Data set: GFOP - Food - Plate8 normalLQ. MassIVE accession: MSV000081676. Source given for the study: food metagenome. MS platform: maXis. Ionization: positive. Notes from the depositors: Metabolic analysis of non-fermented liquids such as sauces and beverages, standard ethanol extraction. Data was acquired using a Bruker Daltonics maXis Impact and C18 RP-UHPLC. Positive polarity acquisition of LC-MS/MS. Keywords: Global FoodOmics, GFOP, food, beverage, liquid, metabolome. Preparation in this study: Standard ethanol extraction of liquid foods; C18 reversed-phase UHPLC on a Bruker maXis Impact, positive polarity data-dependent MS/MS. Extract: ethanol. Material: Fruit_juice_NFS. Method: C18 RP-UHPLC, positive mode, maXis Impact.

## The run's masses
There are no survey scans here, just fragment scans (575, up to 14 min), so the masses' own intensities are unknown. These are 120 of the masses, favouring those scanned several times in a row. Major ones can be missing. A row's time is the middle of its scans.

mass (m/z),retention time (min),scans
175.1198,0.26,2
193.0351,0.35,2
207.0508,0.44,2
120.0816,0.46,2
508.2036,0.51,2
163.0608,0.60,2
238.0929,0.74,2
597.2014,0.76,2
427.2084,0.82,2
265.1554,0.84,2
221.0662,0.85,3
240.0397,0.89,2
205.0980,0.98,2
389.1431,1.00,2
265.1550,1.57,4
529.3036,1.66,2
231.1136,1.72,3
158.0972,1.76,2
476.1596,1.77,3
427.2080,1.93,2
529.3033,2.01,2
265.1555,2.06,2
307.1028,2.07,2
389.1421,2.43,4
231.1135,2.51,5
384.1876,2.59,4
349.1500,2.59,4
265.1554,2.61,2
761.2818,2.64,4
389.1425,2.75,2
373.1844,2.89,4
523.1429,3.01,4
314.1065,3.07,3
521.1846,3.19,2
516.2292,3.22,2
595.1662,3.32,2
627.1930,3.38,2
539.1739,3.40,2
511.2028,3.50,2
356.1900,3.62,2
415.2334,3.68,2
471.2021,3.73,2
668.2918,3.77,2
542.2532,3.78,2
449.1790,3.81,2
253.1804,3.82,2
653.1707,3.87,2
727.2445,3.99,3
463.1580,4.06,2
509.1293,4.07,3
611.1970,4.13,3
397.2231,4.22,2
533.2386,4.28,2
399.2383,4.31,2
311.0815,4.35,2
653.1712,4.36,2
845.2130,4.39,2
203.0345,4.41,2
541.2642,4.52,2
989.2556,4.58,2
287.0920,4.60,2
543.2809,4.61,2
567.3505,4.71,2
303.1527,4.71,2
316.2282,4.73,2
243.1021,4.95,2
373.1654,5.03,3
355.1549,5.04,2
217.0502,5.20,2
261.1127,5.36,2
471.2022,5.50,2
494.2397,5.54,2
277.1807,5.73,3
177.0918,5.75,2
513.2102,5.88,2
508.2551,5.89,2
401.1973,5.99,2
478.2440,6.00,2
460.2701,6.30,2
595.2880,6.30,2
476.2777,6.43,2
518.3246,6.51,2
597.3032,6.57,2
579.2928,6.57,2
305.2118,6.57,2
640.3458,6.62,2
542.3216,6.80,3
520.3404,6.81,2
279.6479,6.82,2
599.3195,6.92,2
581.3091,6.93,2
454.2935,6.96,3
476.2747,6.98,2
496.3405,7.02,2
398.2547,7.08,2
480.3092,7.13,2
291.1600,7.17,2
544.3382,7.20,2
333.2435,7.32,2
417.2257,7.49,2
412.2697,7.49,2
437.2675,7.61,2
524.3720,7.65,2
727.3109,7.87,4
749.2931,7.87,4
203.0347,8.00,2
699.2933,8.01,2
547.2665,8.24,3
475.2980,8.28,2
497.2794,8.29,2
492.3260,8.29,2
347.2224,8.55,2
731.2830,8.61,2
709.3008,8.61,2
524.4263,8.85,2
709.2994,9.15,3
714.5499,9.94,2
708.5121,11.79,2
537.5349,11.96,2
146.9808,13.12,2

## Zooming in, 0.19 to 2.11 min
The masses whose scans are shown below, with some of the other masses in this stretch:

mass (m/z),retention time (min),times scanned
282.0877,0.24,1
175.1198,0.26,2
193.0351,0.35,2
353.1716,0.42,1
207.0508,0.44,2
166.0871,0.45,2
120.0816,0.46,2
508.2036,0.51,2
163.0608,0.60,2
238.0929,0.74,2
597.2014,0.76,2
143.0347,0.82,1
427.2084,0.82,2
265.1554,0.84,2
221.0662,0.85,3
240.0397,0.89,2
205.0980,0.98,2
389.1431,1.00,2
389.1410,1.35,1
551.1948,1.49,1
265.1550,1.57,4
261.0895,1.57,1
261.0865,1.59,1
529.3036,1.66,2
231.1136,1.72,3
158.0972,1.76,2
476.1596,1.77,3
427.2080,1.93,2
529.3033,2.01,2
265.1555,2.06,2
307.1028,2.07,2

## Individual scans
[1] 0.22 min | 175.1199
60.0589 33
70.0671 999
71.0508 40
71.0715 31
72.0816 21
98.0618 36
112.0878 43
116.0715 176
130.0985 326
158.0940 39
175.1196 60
[M+H]+ of C6H14N4O2, probably Arginine, NC(N)=NCCCC(N)C(=O)O. Some main peaks are unassigned, so the spectrum may be mixed.

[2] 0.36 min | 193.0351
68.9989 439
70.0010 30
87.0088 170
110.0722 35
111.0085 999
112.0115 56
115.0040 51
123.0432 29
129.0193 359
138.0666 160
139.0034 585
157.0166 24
Level 2: Citric acid | C6H8O7 | [M+H]+ | O=C(O)CC(O)(CC(=O)O)C(=O)O.
Peak assignments:
  m/z 129.0193 C5H5O4+ loss of CH2O2 + H2O
  m/z 115.0040 C4H3O4+ loss of C2H6O3
  m/z 111.0085 C5H3O3+
  m/z 87.0088 C3H3O3+ loss of C3H6O4

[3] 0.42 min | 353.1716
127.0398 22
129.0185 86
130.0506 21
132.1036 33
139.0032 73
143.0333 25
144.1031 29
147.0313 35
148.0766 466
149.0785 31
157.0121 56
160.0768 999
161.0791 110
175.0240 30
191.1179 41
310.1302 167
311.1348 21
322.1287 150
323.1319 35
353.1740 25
[M+H]+ of C17H24N2O6; a weak lead is CNCCc1c[nH]c2ccc(OC3OC(CO)C(O)C(O)C3O)cc12 or something close to it. (p = 0.62). Class: Organooxygen compounds.
Peak assignments:
  m/z 353.1740 precursor
  m/z 322.1287 C16H20NO6+ loss of CH5N
  m/z 310.1302 C15H20NO6+ loss of C2H5N
  m/z 191.1179 C11H15N2O+ loss of C6H10O5
  m/z 160.0768 C10H10NO+ loss of C7H15NO5
  m/z 148.0766 C9H10NO+
  m/z 129.0185 C5H5O4+

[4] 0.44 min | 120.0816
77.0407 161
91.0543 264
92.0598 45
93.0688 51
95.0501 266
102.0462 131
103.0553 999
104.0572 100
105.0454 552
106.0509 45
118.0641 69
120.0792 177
Ion formula C8H10N+; adduct and structure open. Possibly formed in the source. (p = 0.94).
Peak assignments:
  m/z 103.0553 C8H7+ loss of NH3
  m/z 102.0462 C8H6+•
  m/z 91.0543 C7H7+ loss of CH3N

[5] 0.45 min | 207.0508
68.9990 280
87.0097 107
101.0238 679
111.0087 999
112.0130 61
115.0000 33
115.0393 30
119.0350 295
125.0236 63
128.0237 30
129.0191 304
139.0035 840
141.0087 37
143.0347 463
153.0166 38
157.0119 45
Level 3: related to the [M+H]+ ion of Citric acid, O=C(O)CC(O)(CC(=O)O)C(=O)O, with +CH2 (+14.0157 Da). 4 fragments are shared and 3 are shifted. Likely C7H10O7, observed as [M+H]+. Treat the relationship as a lead only.
Peak assignments:
  m/z 143.0347 C6H7O4+ loss of CH2O2 + H2O
  m/z 129.0191 C5H5O4+ loss of C2H6O3
  m/z 125.0236 C6H5O3+
  m/z 111.0087 C5H3O3+
  m/z 101.0238 C4H5O3+ loss of C3H6O4

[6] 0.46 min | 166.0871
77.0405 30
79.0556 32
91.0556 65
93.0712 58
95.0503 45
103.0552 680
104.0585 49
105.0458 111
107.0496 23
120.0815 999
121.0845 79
Putatively Phenylalanine (C9H11NO2, [M+H]+): NC(Cc1ccccc1)C(=O)O A positional isomer or stereoisomer could give the same spectrum. Class: Carboxylic acids and derivatives.
Peak assignments:
  m/z 120.0815 C8H10N+ phenylalanine immonium
  m/z 103.0552 C8H7+ loss of CH5NO2
  m/z 95.0503 C6H7O+ loss of C3H5NO
  m/z 93.0712 C7H9+ from *Cc1ccccc1

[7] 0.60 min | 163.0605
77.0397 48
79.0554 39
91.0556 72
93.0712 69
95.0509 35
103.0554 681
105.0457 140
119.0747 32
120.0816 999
Low-mass fragments fit 103.0554 C8H7+, 93.0712 C7H9+, 91.0556 C7H7+.

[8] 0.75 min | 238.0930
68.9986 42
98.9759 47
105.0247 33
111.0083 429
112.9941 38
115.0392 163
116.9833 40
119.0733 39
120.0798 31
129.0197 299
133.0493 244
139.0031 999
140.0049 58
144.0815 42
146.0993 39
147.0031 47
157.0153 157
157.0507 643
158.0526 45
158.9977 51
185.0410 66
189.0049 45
Ion C8H16NO7+, likely [M+NH4]+ of C8H12O7; structure open. (p = 0.98). Class: Carboxylic acids and derivatives.
Peak assignments:
  m/z 157.0507 C7H9O4+
  m/z 133.0493 C5H9O4+ loss of C3H7NO3
  m/z 129.0197 C5H5O4+
  m/z 115.0392 C5H7O3+ loss of C3H9NO4
  m/z 111.0083 C5H3O3+
Structure candidates for C8H12O7 [M+NH4]+, most likely first:
  2-(2-ethoxy-2-oxoethyl)-2-hydroxybutanedioic acid, CCOC(=O)CC(O)(CC(=O)O)C(=O)O 24%
  3-ethoxycarbonyl-3-hydroxypentanedioic acid, CCOC(=O)C(O)(CC(=O)O)CC(=O)O 6%
  not listed 70%

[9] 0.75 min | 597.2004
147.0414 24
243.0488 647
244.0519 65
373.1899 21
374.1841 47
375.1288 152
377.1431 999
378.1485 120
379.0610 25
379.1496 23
Ion C22H38NaO17+, likely [M+Na]+ of C22H38O17; structure open. (p = 0.94). Class: Organooxygen compounds.
Peak assignments:
  m/z 377.1431 C14H26NaO10+
  m/z 243.0488 C8H12NaO7+

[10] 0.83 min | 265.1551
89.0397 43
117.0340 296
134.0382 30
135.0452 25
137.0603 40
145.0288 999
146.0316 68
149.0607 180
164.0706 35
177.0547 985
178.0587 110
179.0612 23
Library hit: Feruloylputrescine; C14H20N2O3; [M+H]+; COc1cc(C=CC(=O)NCCCCN)ccc1O.
Peak assignments:
  m/z 177.0547 C10H9O3+ feruloyl acylium
  m/z 149.0607 C9H9O2+ from *C=Cc1ccc(O)c(OC)c1
  m/z 145.0288 C9H5O2+
  m/z 135.0452 C8H7O2+ loss of C6H14N2O
  m/z 117.0340 C8H5O+ loss of C6H16N2O2
  m/z 89.0397 C7H5+ loss of C7H16N2O3

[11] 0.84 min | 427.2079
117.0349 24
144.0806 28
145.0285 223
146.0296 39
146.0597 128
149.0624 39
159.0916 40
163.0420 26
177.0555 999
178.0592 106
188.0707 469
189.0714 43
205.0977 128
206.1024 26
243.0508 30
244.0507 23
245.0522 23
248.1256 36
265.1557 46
Not annotated.

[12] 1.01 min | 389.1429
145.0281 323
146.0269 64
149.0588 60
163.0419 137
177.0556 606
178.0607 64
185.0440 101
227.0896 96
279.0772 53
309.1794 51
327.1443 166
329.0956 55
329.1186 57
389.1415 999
Ion C15H26NaO10+, likely [M+Na]+ of C15H26O10; structure open. (p = 0.84).
Peak assignments:
  m/z 389.1415 precursor
  m/z 327.1443 C14H24NaO7+ loss of CH2O3
  m/z 227.0896 C9H16NaO5+ loss of C6H10O5
  m/z 177.0556 C10H9O3+
  m/z 149.0588 C7H10NaO2+
  m/z 145.0281 C9H5O2+

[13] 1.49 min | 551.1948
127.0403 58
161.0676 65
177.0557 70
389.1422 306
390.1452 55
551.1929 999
Precursor loses C6H10O5 to 389.1422. Low-mass fragments fit 127.0403 C6H7O3+.

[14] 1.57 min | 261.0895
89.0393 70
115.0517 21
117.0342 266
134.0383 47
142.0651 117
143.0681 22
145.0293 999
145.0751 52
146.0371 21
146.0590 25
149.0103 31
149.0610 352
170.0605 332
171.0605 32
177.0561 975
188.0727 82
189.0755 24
Ion C13H13N2O4+, likely [M+H]+ of C13H12N2O4; structure open. (p = 0.87). Class: Cinnamic acids and derivatives.
Peak assignments:
  m/z 177.0561 C10H9O3+ loss of C3H4N2O
  m/z 170.0605 C11H8NO+ loss of C2H5NO3
  m/z 149.0610 C9H9O2+ loss of C4H4N2O2
  m/z 145.0293 C9H5O2+ loss of C4H8N2O2
  m/z 142.0651 C10H8N+ loss of C3H5NO4
  m/z 117.0342 C8H5O+ loss of C5H8N2O3
  m/z 89.0393 C7H5+ loss of C6H8N2O4
Structure candidates for C13H12N2O4 [M+H]+, most likely first:
  COc1cc(C=CC(=O)Nc2cnoc2)ccc1O (in silico) 9%
  COc1cc(C=CC(=O)Nc2ccon2)ccc1O (in silico) 8%
  not listed 83%

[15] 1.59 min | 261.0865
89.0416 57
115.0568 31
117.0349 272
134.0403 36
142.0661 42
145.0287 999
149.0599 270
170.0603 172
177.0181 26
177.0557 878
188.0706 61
Ion C13H13N2O4+, likely [M+H]+ of C13H12N2O4; structure open. (p = 0.87). Class: Cinnamic acids and derivatives.
Peak assignments:
  m/z 188.0706 C11H10NO2+ loss of C2H3NO2
  m/z 177.0557 C10H9O3+ loss of C3H4N2O
  m/z 170.0603 C11H8NO+ loss of C2H5NO3
  m/z 149.0599 C9H9O2+ loss of C4H4N2O2
  m/z 145.0287 C9H5O2+ loss of C4H8N2O2
  m/z 142.0661 C10H8N+ loss of C3H5NO4
  m/z 117.0349 C8H5O+ loss of C5H8N2O3
Structure candidates for C13H12N2O4 [M+H]+, most likely first:
  COc1cc(C=CC(=O)Nc2cnoc2)ccc1O (in silico) 9%
  COc1cc(C=CC(=O)Nc2ccon2)ccc1O (in silico) 8%
  not listed 83%

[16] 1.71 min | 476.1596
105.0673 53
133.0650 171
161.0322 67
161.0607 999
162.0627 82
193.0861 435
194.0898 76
Best ion formula, uncertain: C20H30NO10S+. (p = 0.69).
Peak assignments:
  m/z 193.0861 C11H13O3+
  m/z 161.0607 C10H9O2+
  m/z 133.0650 C9H9O+

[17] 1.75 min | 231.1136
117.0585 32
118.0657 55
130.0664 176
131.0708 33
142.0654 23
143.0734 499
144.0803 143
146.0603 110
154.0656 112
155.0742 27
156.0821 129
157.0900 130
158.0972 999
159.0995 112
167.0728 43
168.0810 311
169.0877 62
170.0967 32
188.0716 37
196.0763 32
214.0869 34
C13H14N2O2, seen as [M+H]+. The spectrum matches Tetrahydroharman-3-carboxylic acid, C(=O)(O)C1Cc2c([nH]c3ccccc23)C(C)N1 (MSI level 2).
Peak assignments:
  m/z 214.0869 C13H12NO2+ loss of NH3
  m/z 196.0763 C13H10NO+ loss of H2O + NH3
  m/z 188.0716 C11H10NO2+ loss of C2H5N
  m/z 170.0967 C12H12N+ loss of CH3NO2
  m/z 168.0810 C12H10N+ loss of CH5NO2
  m/z 158.0972 C11H12N+ loss of C2H3NO2
  m/z 157.0900 C11H11N+•
  m/z 156.0821 C11H10N+ loss of C2H5NO2
  m/z 154.0656 C11H8N+ loss of C2H7NO2
  m/z 146.0603 C9H8NO+ loss of C4H7NO
  m/z 143.0734 C10H9N+•
  m/z 142.0654 C10H8N+ loss of C3H7NO2
  m/z 130.0664 C9H8N+ indolylmethyl (quinolinium)
  m/z 118.0657 C8H8N+ loss of C5H7NO2

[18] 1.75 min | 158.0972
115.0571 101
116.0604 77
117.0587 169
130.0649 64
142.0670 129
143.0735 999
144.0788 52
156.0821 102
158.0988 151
Ion formula C11H12N+; adduct and structure open. Possibly formed in the source. (p = 1.00).
Peak assignments:
  m/z 158.0988 precursor
  m/z 143.0735 C10H9N+•
  m/z 130.0649 C9H8N+ loss of C2H4
  m/z 117.0587 C8H7N+•

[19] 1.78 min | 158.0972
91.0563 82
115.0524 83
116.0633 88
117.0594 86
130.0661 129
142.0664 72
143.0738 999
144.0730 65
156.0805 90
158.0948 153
Ion formula C11H12N+; adduct and structure open. Possibly formed in the source. (p = 1.00).
Peak assignments:
  m/z 143.0738 C10H9N+•
  m/z 142.0664 C10H8N+ loss of CH4
  m/z 130.0661 C9H8N+ loss of C2H4

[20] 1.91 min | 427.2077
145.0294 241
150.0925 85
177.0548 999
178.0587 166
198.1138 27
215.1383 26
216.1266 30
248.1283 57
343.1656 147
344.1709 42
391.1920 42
Ion C20H31N2O8+, likely [M+H]+ of C20H30N2O8; structure open. (p = 0.95). Class: Cinnamic acids and derivatives.
Peak assignments:
  m/z 343.1656 C19H23N2O4+
  m/z 248.1283 C14H18NO3+ loss of C6H13NO5
  m/z 177.0548 C10H9O3+
  m/z 150.0925 C9H12NO+
  m/z 145.0294 C9H5O2+
Structure candidates for C20H30N2O8 [M+H]+, most likely first:
  COc1cc(C=CC(=O)NCCCCNCC(=O)C(O)C(O)C(O)CO)ccc1O (in silico) 21%
  not listed 79%

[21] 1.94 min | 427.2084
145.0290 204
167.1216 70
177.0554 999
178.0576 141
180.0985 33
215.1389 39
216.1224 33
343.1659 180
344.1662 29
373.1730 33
Ion C20H31N2O8+, likely [M+H]+ of C20H30N2O8; structure open. (p = 0.95). Class: Cinnamic acids and derivatives.
Peak assignments:
  m/z 343.1659 C19H23N2O4+
  m/z 177.0554 C10H9O3+
  m/z 145.0290 C9H5O2+
Structure candidates for C20H30N2O8 [M+H]+, most likely first:
  COc1cc(C=CC(=O)NCCCCNCC(=O)C(O)C(O)C(O)CO)ccc1O (in silico) 21%
  not listed 79%

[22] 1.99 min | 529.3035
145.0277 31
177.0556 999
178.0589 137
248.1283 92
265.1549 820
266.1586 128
Ion formula C28H41N4O6+; adduct and structure open. (p = 0.99). Class: Cinnamic acids and derivatives.
Peak assignments:
  m/z 265.1549 C14H21N2O3+
  m/z 248.1283 C14H18NO3+
  m/z 177.0556 C10H9O3+

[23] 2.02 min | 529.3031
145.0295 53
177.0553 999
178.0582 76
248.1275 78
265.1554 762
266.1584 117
Ion formula C28H41N4O6+; adduct and structure open. (p = 0.99). Class: Cinnamic acids and derivatives.
Peak assignments:
  m/z 265.1554 C14H21N2O3+
  m/z 177.0553 C10H9O3+
  m/z 145.0295 C9H5O2+

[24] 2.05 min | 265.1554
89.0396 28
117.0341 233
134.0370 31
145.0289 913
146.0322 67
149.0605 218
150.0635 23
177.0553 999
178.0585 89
C14H20N2O3, seen as [M+H]+. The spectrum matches Feruloylputrescine, COc1cc(C=CC(=O)NCCCCN)ccc1O (MSI level 2). Class: Phenylpropanoids and polyketides / Cinnamic acids and derivatives.
Peak assignments:
  m/z 177.0553 C10H9O3+ feruloyl acylium
  m/z 149.0605 C9H9O2+ from *C=Cc1ccc(O)c(OC)c1
  m/z 145.0289 C9H5O2+
  m/z 117.0341 C8H5O+ loss of C6H16N2O2
  m/z 89.0396 C7H5+ loss of C7H16N2O3

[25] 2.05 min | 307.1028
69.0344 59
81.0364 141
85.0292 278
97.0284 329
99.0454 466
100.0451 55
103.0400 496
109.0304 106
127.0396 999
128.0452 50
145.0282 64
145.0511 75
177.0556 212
Ion formula C12H19O9+; adduct and structure open. (p = 1.00).
Peak assignments:
  m/z 177.0556 C10H9O3+
  m/z 145.0511 C6H9O4+ loss of C6H10O5
  m/z 145.0282 C9H5O2+
  m/z 127.0396 C6H7O3+ loss of C6H12O6
  m/z 103.0400 C4H7O3+
  m/z 99.0454 C5H7O2+
  m/z 97.0284 C5H5O2+
  m/z 85.0292 C4H5O2+
  m/z 69.0344 C4H5O+

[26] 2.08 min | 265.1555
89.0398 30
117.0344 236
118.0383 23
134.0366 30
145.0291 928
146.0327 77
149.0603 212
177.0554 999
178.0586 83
Feruloylputrescine, C14H20N2O3, [M+H]+, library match (level 2). SMILES COc1cc(C=CC(=O)NCCCCN)ccc1O A positional isomer or stereoisomer could give the same spectrum.
Peak assignments:
  m/z 177.0554 C10H9O3+ feruloyl acylium
  m/z 149.0603 C9H9O2+ from *C=Cc1ccc(O)c(OC)c1
  m/z 145.0291 C9H5O2+
  m/z 117.0344 C8H5O+ loss of C6H16N2O2
  m/z 89.0398 C7H5+ loss of C7H16N2O3

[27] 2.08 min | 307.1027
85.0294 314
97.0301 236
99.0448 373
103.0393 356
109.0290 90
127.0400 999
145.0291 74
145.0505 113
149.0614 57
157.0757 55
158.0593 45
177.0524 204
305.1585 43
Ion formula C12H19O9+; adduct and structure open. (p = 1.00).
Peak assignments:
  m/z 145.0505 C6H9O4+ loss of C6H10O5
  m/z 145.0291 C9H5O2+
  m/z 127.0400 C6H7O3+ loss of C6H12O6
  m/z 109.0290 C6H5O2+ loss of C6H14O7
  m/z 103.0393 C4H7O3+
  m/z 99.0448 C5H7O2+
  m/z 85.0294 C4H5O2+

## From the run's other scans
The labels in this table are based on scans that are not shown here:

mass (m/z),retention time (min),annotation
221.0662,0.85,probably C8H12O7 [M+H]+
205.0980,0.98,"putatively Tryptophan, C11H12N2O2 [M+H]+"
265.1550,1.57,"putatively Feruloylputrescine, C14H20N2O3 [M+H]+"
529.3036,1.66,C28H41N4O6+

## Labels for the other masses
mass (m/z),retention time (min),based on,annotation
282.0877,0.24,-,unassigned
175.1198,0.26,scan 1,"likely Arginine, C6H14N4O2 [M+H]+ (the spectrum may be mixed)"
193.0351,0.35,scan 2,"putatively Citric acid, C6H8O7 [M+H]+"
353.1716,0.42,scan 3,"tentatively CNCCc1c[nH]c2ccc(OC3OC(CO)C(O)C(O)C3O)cc12 or an isomer, C17H24N2O6 [M+H]+"
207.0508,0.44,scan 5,probably C7H10O7 [M+H]+
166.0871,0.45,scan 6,"putatively Phenylalanine, C9H11NO2 [M+H]+"
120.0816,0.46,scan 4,probably C8H10N+
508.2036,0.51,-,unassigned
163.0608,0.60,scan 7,unassigned
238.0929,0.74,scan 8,probably C8H12O7 [M+NH4]+
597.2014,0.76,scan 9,probably C22H38O17 [M+Na]+
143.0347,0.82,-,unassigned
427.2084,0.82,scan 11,unassigned
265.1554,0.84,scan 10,"putatively Feruloylputrescine, C14H20N2O3 [M+H]+"
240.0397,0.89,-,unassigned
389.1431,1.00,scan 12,probably C15H26O10 [M+Na]+
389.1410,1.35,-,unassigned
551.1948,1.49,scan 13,unassigned
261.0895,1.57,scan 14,probably C13H12N2O4 [M+H]+
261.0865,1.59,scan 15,probably C13H12N2O4 [M+H]+
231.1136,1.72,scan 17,"putatively Tetrahydroharman-3-carboxylic acid, C13H14N2O2 [M+H]+"
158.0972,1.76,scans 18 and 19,C11H12N+
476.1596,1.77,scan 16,tentatively C20H30NO10S+
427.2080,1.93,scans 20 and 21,probably C20H30N2O8 [M+H]+
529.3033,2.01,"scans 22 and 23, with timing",probably [2M+H]+ of the molecule that gives 265.1555 (putatively Feruloylputrescine)
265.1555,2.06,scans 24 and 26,"putatively Feruloylputrescine, C14H20N2O3 [M+H]+"
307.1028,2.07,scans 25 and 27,C12H19O9+

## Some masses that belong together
- At 2.06 min, 2 masses probably come from one molecule, putatively Feruloylputrescine (C14H20N2O3): 265.1555 [M+H]+ and 529.3033 [2M+H]+.